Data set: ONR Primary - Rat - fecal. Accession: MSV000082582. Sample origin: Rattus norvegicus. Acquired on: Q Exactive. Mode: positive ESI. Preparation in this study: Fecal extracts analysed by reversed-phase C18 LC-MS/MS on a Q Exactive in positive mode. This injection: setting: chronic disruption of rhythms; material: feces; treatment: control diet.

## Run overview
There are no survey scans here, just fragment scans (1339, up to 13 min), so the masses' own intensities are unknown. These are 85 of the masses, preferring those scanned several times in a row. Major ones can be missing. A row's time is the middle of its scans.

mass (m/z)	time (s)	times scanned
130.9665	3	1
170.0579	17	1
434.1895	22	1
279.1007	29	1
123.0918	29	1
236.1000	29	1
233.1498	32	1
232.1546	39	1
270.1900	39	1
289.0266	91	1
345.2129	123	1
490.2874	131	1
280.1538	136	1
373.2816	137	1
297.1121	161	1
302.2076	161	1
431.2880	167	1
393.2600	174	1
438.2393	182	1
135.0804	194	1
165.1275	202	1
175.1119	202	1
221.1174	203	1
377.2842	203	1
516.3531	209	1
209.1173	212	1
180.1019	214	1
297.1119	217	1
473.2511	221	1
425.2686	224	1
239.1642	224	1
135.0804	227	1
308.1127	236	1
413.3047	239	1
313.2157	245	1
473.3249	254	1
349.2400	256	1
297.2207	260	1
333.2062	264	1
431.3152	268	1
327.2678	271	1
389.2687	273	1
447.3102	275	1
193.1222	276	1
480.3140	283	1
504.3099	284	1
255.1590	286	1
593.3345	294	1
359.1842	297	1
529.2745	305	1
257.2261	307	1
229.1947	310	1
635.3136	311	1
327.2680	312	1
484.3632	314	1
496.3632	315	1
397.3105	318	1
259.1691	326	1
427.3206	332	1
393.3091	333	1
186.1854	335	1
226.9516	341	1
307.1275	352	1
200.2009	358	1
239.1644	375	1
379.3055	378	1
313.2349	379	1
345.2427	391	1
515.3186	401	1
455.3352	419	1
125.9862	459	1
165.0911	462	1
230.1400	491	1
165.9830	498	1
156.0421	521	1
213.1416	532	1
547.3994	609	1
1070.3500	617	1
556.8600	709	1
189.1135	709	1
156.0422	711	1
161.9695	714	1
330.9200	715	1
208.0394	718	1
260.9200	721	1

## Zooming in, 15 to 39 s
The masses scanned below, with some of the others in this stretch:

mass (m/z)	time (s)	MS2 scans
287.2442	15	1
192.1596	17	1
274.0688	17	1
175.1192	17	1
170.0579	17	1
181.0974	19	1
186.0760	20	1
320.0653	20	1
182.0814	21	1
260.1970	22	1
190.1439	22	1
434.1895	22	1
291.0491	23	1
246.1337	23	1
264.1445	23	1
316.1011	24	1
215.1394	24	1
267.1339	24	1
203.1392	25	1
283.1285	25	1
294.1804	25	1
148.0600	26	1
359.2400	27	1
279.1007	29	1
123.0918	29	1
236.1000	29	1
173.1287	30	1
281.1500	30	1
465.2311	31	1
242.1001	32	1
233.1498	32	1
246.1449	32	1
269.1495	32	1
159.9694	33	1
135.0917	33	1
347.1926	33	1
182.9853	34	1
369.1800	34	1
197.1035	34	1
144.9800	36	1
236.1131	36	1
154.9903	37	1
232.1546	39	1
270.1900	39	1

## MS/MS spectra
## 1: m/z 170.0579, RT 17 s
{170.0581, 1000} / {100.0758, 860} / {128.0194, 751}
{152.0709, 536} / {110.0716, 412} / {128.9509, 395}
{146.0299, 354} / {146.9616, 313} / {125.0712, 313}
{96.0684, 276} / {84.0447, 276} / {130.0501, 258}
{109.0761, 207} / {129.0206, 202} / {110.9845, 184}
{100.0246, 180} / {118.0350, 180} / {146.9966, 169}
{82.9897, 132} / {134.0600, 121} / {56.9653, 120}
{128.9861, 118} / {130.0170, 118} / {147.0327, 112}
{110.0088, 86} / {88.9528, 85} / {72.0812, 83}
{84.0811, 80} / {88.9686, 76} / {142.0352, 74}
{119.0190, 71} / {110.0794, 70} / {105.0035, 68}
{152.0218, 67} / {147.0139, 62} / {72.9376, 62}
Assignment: Tentative composition C6H13KNO2+. This ion alone may not settle the call. Much of the strong signal is not assigned to this ion.

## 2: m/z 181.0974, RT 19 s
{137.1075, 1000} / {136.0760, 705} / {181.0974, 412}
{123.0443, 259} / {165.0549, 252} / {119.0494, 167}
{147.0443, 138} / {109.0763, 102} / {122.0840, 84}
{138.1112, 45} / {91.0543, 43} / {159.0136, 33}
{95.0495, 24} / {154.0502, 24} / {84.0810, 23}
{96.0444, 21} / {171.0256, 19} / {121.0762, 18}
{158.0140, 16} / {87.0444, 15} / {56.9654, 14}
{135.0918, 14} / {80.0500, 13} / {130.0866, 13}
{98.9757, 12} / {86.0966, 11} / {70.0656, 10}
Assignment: Ion formula C9H13N2O2+; adduct and structure open.
Annotated peaks:
- 91.0543 = C7H7+ loss of C2H6N2O2
- 109.0763 = C6H9N2+ loss of C3H4O2
- 119.0494 = C8H7O+ loss of CH6N2O
- 123.0443 = C7H7O2+ loss of C2H6N2
- 136.0760 = C8H10NO+ loss of CH3NO
- 137.1075 = C8H13N2+ loss of CO2
- 181.0974 = C9H13N2O2+ precursor

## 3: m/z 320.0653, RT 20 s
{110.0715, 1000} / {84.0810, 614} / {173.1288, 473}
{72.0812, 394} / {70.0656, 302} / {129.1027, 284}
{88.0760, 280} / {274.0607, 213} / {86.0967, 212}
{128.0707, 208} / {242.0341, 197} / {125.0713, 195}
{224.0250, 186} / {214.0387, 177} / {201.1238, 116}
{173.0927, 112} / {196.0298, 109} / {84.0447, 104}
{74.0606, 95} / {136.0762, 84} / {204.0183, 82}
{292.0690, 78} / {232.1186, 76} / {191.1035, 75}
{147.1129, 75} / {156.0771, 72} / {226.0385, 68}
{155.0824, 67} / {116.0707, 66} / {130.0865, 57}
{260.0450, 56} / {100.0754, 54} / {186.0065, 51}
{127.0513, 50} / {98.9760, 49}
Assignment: Losses from the precursor: CH2O2 to 274.0607. By mass alone: 173.0927 C7H13N2O3+, 156.0771 C6H10N3O2+, 136.0762 C8H10NO+, 130.0865 C6H12NO2+, 129.1027 C6H13N2O+, 128.0707 C6H10NO2+, 125.0713 C6H9N2O+, 116.0707 C5H10NO2+, 110.0715 C5H8N3+, 88.0760 C4H10NO+, 86.0967 C5H12N+, 84.0810 C5H10N+, 84.0447 C4H6NO+, 74.0606 C3H8NO+, 72.0812 C4H10N+, 70.0656 C4H8N+. Often a marker: 110.0715 (histidine immonium), 86.0967 (leucine or isoleucine immonium), 84.0810 (lysine or pipecolate immonium); isomers are possible. Formula: undetermined. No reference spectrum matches.

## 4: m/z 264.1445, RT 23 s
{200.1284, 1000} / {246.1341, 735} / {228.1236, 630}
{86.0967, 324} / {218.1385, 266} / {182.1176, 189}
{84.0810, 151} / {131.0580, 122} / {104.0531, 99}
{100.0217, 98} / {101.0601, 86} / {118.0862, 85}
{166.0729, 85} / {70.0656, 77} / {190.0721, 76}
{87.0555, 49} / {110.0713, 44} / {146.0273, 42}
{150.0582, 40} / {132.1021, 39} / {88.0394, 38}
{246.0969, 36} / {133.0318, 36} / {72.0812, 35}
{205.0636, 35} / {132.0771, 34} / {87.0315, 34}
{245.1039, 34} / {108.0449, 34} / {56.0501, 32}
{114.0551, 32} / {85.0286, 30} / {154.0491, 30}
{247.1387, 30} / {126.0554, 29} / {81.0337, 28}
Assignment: Ion C11H22NO6+, likely [M+H]+ of C11H21NO6; structure open.
Structure candidates for C11H21NO6 [M+H]+, most likely first:
- CC(C)CC(NCC(=O)C(O)C(O)CO)C(=O)O, p=0.42
- CC(C)CC(NCC1(O)OCC(O)C1O)C(=O)O (in silico), p=0.06
- CCC(C)C(NCC(=O)C(O)C(O)CO)C(=O)O, p=0.04
- none of these, p=0.48
Annotated peaks:
- 70.0656 = C4H8N+
- 84.0810 = C5H10N+
- 86.0967 = C5H12N+
- 101.0601 = C5H9O2+
- 118.0862 = C5H12NO2+
- 182.1176 = C10H16NO2+
- 190.0721 = C7H12NO5+ loss of C4H10O
- 200.1284 = C10H18NO3+ loss of CH2O2 + H2O
- 218.1385 = C10H20NO4+ loss of CH2O2
- 228.1236 = C11H18NO4+ loss of 2 H2O
- 246.1341 = C11H20NO5+ loss of H2O

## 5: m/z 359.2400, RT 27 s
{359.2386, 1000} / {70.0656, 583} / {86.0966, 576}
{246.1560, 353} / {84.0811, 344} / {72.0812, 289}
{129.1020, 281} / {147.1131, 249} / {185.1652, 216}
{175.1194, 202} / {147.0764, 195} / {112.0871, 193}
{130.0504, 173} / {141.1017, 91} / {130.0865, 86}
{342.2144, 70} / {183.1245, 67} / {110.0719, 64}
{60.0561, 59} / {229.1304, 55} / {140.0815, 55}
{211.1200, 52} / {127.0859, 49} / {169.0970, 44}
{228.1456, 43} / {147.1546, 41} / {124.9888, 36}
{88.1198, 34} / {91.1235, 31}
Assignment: Ion C15H31N6O4+, likely [M+H]+ of C15H30N6O4; structure open.
Annotated peaks:
- 70.0656 = C4H8N+
- 72.0812 = C4H10N+
- 84.0811 = C5H10N+
- 86.0966 = C5H12N+
- 110.0719 = C5H8N3+
- 112.0871 = C5H10N3+
- 127.0859 = C6H11N2O+
- 129.1020 = C6H13N2O+
- 130.0504 = C5H8NO3+
- 130.0865 = C6H12NO2+
- 140.0815 = C6H10N3O+
- 141.1017 = C7H13N2O+
- 147.0764 = C5H11N2O3+
- 147.1131 = C6H15N2O2+
- 169.0970 = C8H13N2O2+
- 175.1194 = C6H15N4O2+
- 183.1245 = C8H15N4O+
- 185.1652 = C10H21N2O+
- 211.1200 = C9H15N4O2+
- 228.1456 = C9H18N5O2+
- 229.1304 = C9H17N4O3+
- 246.1560 = C9H20N5O3+
- 342.2144 = C15H28N5O4+ loss of NH3
- 359.2386 = C15H31N6O4+ precursor

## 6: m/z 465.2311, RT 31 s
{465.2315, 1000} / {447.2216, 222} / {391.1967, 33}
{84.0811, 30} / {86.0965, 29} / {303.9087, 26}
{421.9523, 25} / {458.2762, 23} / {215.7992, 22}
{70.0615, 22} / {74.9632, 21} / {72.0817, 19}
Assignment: Losses from the precursor: H2O to 447.2216. By mass alone: 86.0965 C5H12N+, 84.0811 C5H10N+. Formula: undetermined. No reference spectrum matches.

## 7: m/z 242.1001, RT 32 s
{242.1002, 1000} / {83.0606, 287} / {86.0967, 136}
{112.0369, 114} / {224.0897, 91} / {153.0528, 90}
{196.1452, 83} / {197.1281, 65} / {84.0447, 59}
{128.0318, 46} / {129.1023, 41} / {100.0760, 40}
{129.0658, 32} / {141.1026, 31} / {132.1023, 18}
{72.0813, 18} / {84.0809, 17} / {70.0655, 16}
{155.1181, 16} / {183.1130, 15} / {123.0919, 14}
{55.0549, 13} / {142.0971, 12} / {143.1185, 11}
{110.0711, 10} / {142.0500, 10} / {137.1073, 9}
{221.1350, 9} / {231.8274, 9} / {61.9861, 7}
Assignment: [M+Na]+ of C9H17NO5, probably pantothenic acid, CC(C)(CO)C(O)C(=O)NCCC(=O)O.
Structure candidates for C9H17NO5 [M+Na]+, most likely first:
- pantothenic acid, CC(C)(CO)C(O)C(=O)NCCC(=O)O, p=0.85
- none of these, p=0.15
Annotated peaks:
- 55.0549 = C4H7+
- 70.0655 = C4H8N+
- 72.0813 = C4H10N+
- 84.0447 = C4H6NO+
- 84.0809 = C5H10N+
- 86.0967 = C5H12N+
- 100.0760 = C5H10NO+
- 112.0369 = C3H7NNaO2+
- 128.0318 = C3H7NNaO3+
- 132.1023 = C6H14NO2+
- 153.0528 = C6H10NaO3+ loss of C3H7NO2
- 224.0897 = C9H15NNaO4+ loss of H2O
- 242.1002 = C9H17NNaO5+ precursor

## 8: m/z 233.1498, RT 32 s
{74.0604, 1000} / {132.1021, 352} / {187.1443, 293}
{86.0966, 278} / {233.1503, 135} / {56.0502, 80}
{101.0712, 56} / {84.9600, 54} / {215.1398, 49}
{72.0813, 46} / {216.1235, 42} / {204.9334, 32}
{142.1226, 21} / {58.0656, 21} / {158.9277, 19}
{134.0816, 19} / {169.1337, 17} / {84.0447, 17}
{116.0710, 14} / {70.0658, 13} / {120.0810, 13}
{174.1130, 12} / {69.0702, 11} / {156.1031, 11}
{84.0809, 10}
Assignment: Ion C10H21N2O4+, likely [M+H]+ of C10H20N2O4; structure open.
Annotated peaks:
- 56.0502 = C3H6N+
- 72.0813 = C4H10N+
- 74.0604 = C3H8NO+
- 86.0966 = C5H12N+
- 101.0712 = C4H9N2O+
- 132.1021 = C6H14NO2+
- 187.1443 = C9H19N2O2+ loss of CH2O2
- 215.1398 = C10H19N2O3+ loss of H2O
- 216.1235 = C10H18NO4+ loss of NH3
- 233.1503 = C10H21N2O4+ precursor

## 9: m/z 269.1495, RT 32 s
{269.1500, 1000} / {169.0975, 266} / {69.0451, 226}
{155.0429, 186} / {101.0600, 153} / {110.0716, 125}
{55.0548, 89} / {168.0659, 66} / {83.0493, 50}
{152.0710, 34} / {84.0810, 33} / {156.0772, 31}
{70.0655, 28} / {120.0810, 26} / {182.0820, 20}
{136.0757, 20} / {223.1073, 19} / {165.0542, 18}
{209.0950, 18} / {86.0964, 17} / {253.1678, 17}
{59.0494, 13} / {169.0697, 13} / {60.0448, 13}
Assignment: Tentative composition C13H21N2O4+. This ion alone may not settle the call.
Annotated peaks:
- 55.0548 = C4H7+
- 59.0494 = C3H7O+
- 60.0448 = C2H6NO+
- 69.0451 = C3H5N2+
- 70.0655 = C4H8N+
- 83.0493 = C5H7O+
- 84.0810 = C5H10N+
- 86.0964 = C5H12N+
- 101.0600 = C5H9O2+
- 120.0810 = C8H10N+
- 136.0757 = C8H10NO+
- 152.0710 = C8H10NO2+
- 165.0542 = C9H9O3+
- 168.0659 = C8H10NO3+
- 169.0975 = C8H13N2O2+
- 182.0820 = C9H12NO3+ loss of C4H9NO
- 223.1073 = C11H15N2O3+ loss of C2H6O
- 269.1500 = C13H21N2O4+ precursor

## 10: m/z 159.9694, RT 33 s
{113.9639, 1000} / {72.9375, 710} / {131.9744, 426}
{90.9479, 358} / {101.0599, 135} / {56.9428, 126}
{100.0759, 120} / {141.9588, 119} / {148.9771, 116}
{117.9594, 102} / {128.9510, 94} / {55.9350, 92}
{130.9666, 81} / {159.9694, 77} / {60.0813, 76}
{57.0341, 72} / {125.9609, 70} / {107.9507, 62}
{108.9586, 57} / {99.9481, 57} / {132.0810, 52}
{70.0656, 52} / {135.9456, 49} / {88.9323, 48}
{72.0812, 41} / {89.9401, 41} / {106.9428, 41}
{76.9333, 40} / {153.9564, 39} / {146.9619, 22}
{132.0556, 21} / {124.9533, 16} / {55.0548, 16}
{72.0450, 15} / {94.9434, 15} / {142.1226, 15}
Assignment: Reads as inorganic or metal-containing ion.

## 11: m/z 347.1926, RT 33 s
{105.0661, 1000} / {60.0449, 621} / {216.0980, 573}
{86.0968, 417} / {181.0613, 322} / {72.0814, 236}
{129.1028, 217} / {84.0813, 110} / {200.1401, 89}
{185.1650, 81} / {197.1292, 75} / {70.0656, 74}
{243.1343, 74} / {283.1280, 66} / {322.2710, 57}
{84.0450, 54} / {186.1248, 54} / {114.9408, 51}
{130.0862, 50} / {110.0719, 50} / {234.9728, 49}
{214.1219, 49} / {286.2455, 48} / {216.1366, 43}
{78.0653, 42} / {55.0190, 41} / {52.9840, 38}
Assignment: Ion C14H27N4O6+, likely [M+H]+ of C14H26N4O6; structure open.
Structure candidates for C14H26N4O6 [M+H]+, most likely first:
- Ser-Gln-Leu, CC(C)CC(NC(=O)C(CCC(N)=O)NC(=O)C(N)CO)C(=O)O, p=0.27
- Ser-Gln-Ile, CCC(C)C(NC(=O)C(CCC(N)=O)NC(=O)C(N)CO)C(=O)O, p=0.08
- none of these, p=0.65
Annotated peaks:
- 60.0449 = C2H6NO+
- 70.0656 = C4H8N+
- 72.0814 = C4H10N+
- 84.0450 = C4H6NO+
- 84.0813 = C5H10N+
- 86.0968 = C5H12N+
- 105.0661 = C3H9N2O2+
- 110.0719 = C5H8N3+
- 129.1028 = C6H13N2O+
- 130.0862 = C6H12NO2+
- 181.0613 = C8H9N2O3+
- 185.1650 = C10H21N2O+
- 186.1248 = C8H16N3O2+
- 197.1292 = C10H17N2O2+
- 200.1401 = C9H18N3O2+
- 216.0980 = C8H14N3O4+
- 243.1343 = C11H19N2O4+
- 283.1280 = C13H19N2O5+

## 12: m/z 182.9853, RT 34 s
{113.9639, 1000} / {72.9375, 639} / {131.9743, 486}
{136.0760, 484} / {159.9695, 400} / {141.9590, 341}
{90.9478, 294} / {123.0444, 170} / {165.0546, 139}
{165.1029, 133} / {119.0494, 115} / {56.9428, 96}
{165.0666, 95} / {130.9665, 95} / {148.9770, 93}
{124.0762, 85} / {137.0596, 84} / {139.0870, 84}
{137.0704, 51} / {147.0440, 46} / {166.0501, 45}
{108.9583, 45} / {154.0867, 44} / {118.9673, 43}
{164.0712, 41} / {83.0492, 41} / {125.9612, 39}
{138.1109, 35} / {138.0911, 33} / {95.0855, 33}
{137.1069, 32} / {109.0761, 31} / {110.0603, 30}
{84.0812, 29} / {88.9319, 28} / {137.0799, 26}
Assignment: Likely iron adduct ion: FeC5H7N2O2+.

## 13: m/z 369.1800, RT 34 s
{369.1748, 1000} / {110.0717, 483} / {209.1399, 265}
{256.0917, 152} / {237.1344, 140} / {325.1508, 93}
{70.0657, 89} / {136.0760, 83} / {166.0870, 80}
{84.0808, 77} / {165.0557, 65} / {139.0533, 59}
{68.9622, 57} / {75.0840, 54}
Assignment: By mass alone: 166.0870 C9H12NO2+, 136.0760 C8H10NO+, 84.0808 C5H10N+, 70.0657 C4H8N+. Often a marker: 136.0760 (tyrosine immonium), 84.0808 (lysine or pipecolate immonium), 70.0657 (proline immonium); isomers are possible. Formula: undetermined. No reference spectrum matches.

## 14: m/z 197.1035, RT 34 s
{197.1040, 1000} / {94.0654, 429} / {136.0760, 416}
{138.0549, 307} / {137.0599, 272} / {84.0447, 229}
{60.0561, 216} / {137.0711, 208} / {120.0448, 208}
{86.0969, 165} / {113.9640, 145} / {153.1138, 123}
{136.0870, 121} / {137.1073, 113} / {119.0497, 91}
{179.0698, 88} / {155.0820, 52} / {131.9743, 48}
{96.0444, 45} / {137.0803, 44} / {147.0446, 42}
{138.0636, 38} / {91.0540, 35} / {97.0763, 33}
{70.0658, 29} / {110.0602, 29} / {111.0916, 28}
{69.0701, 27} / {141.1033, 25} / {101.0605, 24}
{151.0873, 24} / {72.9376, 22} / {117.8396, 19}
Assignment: Tentative composition C8H13N4O2+.
Annotated peaks:
- 69.0701 = C5H9+
- 70.0658 = C4H8N+
- 84.0447 = C4H6NO+
- 86.0969 = C5H12N+
- 94.0654 = C6H8N+
- 96.0444 = C5H6NO+
- 97.0763 = C5H9N2+
- 101.0605 = C5H9O2+ loss of C3H4N4
- 110.0602 = C6H8NO+ loss of C2H5N3O
- 111.0916 = C6H11N2+ loss of C2H2N2O2
- 120.0448 = C7H6NO+ loss of CH7N3O
- 136.0870 = C7H10N3+ loss of CH3NO2
- 137.0711 = C7H9N2O+ loss of CH4N2O
- 138.0549 = C7H8NO2+ loss of CH5N3
- 141.1033 = C7H13N2O+ loss of CN2O
- 153.1138 = C7H13N4+ loss of CO2
- 155.0820 = C7H11N2O2+ loss of CH2N2
- 179.0698 = C8H9N3O2+•
- 197.1040 = C8H13N4O2+ precursor

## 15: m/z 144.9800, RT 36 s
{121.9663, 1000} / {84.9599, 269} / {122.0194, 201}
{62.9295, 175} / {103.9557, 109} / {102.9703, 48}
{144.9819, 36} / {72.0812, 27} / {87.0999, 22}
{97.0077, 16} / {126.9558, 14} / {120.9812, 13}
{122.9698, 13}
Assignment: Reads as inorganic or metal-containing ion.

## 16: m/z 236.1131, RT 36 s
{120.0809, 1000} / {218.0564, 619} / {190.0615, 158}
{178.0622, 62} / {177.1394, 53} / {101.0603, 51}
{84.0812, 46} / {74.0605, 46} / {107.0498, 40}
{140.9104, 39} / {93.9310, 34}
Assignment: Tentative composition C9H18NO6+. A better scan would help confirm this.
Structure candidates, most likely first:
- Methyl 2-acetamido-2-deoxy-glucopyranoside, COC1OC(CO)C(O)C(O)C1NC(C)=O as [M+H]+, p=0.10
- 5-(3-carboxypropanoyloxy)pentanoic acid, O=C(O)CCCCOC(=O)CCC(=O)O as [M+NH4]+, p=0.04
- none of these, p=0.86
Annotated peaks:
- 74.0605 = C3H8NO+
- 84.0812 = C5H10N+
- 101.0603 = C5H9O2+
- 120.0809 = C8H10N+

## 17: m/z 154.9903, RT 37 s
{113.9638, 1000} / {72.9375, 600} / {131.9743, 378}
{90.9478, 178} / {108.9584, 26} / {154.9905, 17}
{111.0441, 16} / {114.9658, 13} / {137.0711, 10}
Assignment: Reads as inorganic or metal-containing ion.

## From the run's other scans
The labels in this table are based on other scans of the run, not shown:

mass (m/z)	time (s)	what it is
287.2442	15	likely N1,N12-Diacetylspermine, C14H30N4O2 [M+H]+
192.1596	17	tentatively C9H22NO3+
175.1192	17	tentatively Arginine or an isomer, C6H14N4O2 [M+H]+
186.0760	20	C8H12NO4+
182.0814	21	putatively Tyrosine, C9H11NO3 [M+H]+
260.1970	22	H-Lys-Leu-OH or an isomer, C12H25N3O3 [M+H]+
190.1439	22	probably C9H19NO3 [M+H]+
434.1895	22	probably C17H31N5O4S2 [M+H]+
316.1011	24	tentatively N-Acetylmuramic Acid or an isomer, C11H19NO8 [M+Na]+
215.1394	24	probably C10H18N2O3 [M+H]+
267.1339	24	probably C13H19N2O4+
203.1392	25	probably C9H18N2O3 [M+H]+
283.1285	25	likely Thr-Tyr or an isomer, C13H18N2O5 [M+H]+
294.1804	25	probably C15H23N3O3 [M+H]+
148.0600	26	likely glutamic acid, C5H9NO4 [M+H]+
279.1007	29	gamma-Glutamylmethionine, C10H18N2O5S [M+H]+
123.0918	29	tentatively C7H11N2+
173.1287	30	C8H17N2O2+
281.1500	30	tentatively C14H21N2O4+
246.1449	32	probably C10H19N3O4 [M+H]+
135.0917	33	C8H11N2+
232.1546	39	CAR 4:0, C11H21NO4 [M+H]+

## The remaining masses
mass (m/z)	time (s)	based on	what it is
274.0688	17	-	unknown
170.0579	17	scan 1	tentatively C6H13KNO2+ (the spectrum may be mixed)
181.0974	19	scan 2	C9H13N2O2+
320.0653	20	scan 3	unknown
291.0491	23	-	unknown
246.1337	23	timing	probably [M+H-H2O]+ of the molecule that gives 264.1445 (C11H21NO6)
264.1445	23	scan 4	probably C11H21NO6 [M+H]+
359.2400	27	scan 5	probably C15H30N6O4 [M+H]+
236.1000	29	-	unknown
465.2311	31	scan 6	unknown
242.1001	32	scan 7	likely pantothenic acid, C9H17NO5 [M+Na]+
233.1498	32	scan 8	probably C10H20N2O4 [M+H]+
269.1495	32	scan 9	tentatively C13H21N2O4+
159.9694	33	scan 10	probably an inorganic or metal-containing ion
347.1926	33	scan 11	probably C14H26N4O6 [M+H]+
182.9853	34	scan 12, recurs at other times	probably an iron adduct ion (perhaps background, or a peak's tail)
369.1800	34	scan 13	unknown
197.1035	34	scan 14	tentatively C8H13N4O2+
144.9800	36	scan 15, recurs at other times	probably an inorganic or metal-containing ion (perhaps background, or a peak's tail)
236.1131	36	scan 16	tentatively C9H18NO6+
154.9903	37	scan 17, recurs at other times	probably an inorganic or metal-containing ion (perhaps background, or a peak's tail)
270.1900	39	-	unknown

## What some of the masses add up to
- At 23 s, 2 masses probably come from one molecule, C11H21NO6: 264.1445 [M+H]+ and 246.1337 [M+H-H2O]+.